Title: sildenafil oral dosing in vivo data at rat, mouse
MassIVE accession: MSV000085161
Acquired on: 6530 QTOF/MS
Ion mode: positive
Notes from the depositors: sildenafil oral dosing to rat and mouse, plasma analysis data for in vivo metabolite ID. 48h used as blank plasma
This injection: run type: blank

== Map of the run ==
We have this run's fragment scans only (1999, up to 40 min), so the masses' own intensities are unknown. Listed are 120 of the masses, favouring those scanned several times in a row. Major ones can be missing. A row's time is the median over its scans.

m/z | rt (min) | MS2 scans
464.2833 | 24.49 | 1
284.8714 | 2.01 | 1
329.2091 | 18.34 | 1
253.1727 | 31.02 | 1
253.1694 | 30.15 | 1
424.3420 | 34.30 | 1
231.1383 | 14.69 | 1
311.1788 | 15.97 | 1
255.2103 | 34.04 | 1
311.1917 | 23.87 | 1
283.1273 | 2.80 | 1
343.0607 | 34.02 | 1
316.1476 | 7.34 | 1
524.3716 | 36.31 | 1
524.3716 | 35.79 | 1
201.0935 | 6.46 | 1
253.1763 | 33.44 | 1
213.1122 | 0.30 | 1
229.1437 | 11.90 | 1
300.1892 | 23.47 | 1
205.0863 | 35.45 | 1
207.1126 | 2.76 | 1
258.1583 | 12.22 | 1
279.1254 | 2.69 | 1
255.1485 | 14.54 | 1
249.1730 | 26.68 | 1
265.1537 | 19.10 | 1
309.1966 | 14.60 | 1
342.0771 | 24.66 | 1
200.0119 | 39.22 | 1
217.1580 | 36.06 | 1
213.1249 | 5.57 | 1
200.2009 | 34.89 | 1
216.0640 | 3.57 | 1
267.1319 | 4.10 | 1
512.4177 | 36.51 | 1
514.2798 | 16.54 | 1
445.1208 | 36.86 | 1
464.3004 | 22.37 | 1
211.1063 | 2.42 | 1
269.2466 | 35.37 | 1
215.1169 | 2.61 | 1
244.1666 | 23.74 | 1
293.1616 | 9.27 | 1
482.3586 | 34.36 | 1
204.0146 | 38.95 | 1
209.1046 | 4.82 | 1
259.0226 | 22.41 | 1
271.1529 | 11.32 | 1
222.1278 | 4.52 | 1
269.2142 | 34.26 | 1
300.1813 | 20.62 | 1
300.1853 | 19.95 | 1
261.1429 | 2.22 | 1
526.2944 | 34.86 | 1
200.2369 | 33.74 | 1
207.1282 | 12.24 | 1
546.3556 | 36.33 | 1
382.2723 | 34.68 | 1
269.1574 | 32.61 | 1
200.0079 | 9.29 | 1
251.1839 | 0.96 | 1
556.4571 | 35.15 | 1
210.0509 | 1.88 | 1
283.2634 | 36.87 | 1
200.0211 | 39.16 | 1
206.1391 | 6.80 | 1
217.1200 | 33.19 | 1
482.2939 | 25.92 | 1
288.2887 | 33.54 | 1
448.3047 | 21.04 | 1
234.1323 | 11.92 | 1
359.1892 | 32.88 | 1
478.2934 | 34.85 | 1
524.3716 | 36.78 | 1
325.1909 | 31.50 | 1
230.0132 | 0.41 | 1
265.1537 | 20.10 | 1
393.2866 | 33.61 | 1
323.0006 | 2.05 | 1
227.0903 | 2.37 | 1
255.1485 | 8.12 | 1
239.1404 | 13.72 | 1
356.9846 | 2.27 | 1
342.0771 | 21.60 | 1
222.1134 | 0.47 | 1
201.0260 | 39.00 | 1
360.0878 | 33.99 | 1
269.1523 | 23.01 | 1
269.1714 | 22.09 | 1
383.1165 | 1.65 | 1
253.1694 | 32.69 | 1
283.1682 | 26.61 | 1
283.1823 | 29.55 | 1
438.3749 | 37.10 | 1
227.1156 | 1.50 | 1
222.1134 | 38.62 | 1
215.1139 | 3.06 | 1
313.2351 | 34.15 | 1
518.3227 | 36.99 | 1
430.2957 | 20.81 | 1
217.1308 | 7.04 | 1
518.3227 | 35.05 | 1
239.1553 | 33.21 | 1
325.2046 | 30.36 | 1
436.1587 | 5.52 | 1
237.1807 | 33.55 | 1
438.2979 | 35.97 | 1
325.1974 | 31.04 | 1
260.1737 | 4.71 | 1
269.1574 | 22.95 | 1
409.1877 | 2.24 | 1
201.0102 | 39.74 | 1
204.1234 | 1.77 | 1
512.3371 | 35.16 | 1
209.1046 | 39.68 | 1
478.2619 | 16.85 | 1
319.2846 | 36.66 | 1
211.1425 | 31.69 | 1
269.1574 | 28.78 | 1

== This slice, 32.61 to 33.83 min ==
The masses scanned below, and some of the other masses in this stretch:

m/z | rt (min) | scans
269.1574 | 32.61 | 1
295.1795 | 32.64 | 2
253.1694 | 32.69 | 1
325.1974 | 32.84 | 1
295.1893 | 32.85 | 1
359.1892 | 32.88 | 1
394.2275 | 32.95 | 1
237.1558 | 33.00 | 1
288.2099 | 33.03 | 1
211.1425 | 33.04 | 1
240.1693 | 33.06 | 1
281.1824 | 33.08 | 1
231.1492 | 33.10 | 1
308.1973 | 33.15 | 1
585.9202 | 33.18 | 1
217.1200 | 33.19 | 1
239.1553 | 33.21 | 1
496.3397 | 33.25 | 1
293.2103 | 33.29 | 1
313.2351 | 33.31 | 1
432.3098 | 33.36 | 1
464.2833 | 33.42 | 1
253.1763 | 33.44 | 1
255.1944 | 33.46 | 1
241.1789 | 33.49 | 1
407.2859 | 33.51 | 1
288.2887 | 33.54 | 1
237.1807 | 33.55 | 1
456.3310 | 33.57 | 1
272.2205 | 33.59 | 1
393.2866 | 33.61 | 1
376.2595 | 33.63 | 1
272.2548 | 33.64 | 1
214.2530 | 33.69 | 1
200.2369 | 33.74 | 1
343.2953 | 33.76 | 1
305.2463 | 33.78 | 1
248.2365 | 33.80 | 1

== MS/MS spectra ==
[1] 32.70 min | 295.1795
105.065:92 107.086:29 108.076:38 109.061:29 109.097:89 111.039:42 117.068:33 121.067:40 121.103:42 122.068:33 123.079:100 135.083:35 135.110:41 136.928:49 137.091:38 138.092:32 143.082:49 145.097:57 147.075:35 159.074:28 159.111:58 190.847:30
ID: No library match. Formula: undetermined. By mass alone: 145.097 C6H13N2O2+, 107.086 C8H11+.

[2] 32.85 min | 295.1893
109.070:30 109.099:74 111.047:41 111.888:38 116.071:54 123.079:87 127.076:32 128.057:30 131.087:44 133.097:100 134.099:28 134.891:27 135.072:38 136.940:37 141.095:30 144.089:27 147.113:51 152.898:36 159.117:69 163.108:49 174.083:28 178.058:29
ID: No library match. Formula: undetermined. By mass alone: 147.113 C6H15N2O2+, 133.097 C5H13N2O2+, 127.076 C7H11O2+, 116.071 C5H10NO2+.

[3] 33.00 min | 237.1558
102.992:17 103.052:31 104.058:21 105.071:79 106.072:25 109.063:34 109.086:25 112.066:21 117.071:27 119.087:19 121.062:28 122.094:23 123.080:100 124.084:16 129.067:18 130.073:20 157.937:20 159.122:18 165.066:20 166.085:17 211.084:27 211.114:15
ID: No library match. Formula: undetermined.

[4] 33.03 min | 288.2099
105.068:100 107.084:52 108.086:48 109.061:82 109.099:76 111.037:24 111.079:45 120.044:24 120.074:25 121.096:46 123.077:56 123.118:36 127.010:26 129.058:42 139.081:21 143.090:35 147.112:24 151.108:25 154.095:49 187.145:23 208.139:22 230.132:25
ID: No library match. Formula: undetermined.

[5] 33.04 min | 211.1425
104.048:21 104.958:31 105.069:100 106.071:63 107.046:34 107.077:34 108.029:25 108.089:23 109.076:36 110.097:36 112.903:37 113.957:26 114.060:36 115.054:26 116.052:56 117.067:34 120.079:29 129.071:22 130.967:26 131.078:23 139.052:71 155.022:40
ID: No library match. Formula: undetermined. Mass differences fit C3H9NO2 to 120.079. By mass alone: 110.097 C7H12N+, 109.076 C6H9N2+.

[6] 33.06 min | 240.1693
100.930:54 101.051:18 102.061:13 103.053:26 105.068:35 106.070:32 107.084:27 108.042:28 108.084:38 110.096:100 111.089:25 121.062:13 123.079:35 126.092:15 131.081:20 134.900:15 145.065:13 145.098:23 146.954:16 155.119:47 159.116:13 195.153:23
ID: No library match. Formula: undetermined. By mass alone: 131.081 C5H11N2O2+, 126.092 C7H12NO+, 110.096 C7H12N+.

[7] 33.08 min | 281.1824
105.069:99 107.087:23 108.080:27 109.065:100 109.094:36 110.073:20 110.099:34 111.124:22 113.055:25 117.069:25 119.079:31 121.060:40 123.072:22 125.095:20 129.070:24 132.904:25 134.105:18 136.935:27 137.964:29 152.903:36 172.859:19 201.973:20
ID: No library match. Formula: undetermined.

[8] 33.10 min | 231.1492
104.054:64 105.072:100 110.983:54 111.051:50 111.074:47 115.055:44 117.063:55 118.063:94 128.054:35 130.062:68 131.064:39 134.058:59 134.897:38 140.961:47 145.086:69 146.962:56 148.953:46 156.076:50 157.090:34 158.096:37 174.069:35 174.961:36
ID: Best ion formula, uncertain: C14H19N2O+. This spectrum alone may not be enough to confirm it. Some main peaks are unassigned, so the spectrum may be mixed.

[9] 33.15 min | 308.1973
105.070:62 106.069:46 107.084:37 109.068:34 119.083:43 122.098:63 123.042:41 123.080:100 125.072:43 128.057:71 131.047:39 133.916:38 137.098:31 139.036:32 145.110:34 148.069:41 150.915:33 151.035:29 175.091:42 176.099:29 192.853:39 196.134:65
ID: Best ion formula, uncertain: C16H26N3O3+. Some main peaks are unassigned, so the spectrum may be mixed.

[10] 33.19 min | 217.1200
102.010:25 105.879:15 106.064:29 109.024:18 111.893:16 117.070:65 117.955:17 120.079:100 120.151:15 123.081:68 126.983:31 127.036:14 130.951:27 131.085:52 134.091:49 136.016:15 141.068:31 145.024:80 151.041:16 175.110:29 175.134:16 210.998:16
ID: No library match. Formula: undetermined. Mass differences fit C2H2O to 175.110. By mass alone: 131.085 C10H11+.

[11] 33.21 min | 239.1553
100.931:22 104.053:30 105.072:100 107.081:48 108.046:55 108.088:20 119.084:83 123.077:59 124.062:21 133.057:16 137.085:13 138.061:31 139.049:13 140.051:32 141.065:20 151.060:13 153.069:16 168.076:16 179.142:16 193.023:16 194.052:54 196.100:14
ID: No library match. Formula: undetermined.

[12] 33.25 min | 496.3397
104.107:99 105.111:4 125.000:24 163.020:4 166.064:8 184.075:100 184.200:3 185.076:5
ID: Ion formula C24H51NO7P+; adduct and structure open. Likely class: Glycerophospholipids.
Peak formulas, by exact mass:
  184.075 C12H10NO+
  125.000 C2H6O4P+
  104.107 C5H14NO+

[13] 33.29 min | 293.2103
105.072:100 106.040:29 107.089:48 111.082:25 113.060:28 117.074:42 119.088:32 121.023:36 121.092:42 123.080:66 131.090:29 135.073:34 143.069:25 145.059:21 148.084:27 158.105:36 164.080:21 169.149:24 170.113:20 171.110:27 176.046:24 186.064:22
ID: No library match. Formula: undetermined. By mass alone: 113.060 C6H9O2+.

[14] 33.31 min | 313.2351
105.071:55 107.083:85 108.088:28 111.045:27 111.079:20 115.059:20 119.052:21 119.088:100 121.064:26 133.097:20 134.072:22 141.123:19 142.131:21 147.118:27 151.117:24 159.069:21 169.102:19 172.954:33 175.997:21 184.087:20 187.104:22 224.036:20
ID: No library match. Formula: undetermined. By mass alone: 111.045 C6H7O2+.

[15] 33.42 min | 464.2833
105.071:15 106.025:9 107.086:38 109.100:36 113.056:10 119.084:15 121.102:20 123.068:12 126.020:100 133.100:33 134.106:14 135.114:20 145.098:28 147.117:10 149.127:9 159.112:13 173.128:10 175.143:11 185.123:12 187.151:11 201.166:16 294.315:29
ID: C26H42NO4S+; most likely C26H41NO4S as [M+H]+. No structure assigned.

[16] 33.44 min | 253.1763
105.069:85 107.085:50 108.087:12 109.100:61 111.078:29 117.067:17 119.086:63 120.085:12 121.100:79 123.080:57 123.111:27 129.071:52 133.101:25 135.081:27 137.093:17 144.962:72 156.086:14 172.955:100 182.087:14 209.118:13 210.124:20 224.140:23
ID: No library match. Formula: undetermined.

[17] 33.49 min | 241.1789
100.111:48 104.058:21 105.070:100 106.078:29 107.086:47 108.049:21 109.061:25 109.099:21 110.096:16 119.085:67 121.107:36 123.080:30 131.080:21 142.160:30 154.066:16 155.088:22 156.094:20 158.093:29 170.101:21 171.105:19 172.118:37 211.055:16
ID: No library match. Formula: undetermined. By mass alone: 107.086 C8H11+.

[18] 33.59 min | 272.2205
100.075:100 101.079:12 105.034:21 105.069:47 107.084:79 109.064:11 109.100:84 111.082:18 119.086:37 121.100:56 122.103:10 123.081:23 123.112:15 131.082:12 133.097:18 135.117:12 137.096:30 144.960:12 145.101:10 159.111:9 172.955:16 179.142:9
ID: Best ion formula, uncertain: C15H30NO3+.
Peak formulas, by exact mass:
  179.142 C12H19O+
  145.101 C11H13+
  137.096 C9H13O+
  135.117 C10H15+
  119.086 C9H11+
  109.100 C8H13+
  109.064 C7H9O+
  105.034 C7H5O+
  100.075 C5H10NO+

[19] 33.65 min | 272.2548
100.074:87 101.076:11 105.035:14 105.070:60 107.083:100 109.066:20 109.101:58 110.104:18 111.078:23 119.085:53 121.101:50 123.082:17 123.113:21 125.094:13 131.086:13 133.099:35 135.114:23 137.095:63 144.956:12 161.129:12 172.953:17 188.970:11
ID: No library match. Formula: undetermined.

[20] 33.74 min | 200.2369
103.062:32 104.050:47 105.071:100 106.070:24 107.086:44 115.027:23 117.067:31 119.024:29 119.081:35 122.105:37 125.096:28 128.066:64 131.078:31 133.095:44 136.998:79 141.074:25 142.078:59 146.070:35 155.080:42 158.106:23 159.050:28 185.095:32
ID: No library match. Formula: undetermined.

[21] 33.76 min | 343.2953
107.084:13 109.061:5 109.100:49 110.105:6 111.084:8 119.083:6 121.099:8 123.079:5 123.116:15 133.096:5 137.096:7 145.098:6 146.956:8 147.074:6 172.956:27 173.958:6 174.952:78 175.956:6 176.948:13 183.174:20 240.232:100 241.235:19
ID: Ion formula C19H39N2O3+; adduct and structure open.

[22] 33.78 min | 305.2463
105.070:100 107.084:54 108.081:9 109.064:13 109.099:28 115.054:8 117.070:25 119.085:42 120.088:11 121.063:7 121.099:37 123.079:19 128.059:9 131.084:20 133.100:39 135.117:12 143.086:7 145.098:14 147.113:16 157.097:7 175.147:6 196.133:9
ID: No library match. Formula: undetermined. By mass alone: 117.070 C9H9+, 109.064 C7H9O+, 105.070 C8H9+.

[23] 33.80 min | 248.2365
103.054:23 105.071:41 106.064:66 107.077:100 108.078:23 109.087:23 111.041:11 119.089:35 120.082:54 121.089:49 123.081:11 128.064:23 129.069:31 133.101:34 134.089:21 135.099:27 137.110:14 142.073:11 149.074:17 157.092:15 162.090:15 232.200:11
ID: Best ion formula, uncertain: C17H30N+. This scan alone may not settle the call. Some main peaks are unassigned, so the spectrum may be mixed.

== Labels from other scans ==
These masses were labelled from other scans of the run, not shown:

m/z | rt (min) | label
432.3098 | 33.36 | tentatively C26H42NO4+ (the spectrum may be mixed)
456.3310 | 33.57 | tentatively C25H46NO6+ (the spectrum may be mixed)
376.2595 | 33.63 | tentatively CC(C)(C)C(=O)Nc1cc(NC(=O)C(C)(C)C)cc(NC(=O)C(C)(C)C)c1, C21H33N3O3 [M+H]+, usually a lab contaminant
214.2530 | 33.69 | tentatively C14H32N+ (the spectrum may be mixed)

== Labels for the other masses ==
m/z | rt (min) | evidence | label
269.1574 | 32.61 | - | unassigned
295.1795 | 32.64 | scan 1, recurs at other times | unassigned (perhaps background, or a peak's tail)
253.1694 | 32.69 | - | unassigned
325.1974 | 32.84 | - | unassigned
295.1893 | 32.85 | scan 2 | unassigned
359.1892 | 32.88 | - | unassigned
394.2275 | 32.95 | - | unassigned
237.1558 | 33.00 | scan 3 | unassigned
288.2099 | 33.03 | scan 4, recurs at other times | unassigned (perhaps background, or a peak's tail)
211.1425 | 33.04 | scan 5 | unassigned
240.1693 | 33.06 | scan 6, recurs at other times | unassigned (perhaps background, or a peak's tail)
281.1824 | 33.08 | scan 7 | unassigned
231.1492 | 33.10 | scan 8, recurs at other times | tentatively C14H19N2O+ (the spectrum may be mixed) (perhaps background, or a peak's tail)
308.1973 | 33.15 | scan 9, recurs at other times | tentatively C16H26N3O3+ (the spectrum may be mixed) (perhaps background, or a peak's tail)
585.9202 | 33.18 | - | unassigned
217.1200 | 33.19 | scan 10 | unassigned
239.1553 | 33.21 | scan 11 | unassigned
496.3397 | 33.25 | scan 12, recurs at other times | C24H51NO7P+ (perhaps background, or a peak's tail)
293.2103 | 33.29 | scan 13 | unassigned
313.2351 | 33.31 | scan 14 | unassigned
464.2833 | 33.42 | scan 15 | probably C26H41NO4S [M+H]+
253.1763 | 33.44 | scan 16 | unassigned
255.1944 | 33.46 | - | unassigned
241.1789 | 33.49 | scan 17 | unassigned
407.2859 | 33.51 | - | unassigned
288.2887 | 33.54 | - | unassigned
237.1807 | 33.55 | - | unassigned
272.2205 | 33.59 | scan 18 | tentatively C15H30NO3+
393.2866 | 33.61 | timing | probably [M+NH4]+ of the molecule that gives 376.2595 (C21H33N3O3), usually a lab contaminant
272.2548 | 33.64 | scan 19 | unassigned
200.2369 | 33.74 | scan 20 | unassigned
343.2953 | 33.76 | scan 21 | probably C19H39N2O3+
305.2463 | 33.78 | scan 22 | unassigned
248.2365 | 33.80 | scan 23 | tentatively C17H30N+ (the spectrum may be mixed)

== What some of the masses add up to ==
- At 33.63 min, 2 masses probably come from one molecule, tentatively CC(C)(C)C(=O)Nc1cc(NC(=O)C(C)(C)C)cc(NC(=O)C(C)(C)C)c1 (C21H33N3O3), usually a lab contaminant: 376.2595 [M+H]+ and 393.2866 [M+NH4]+.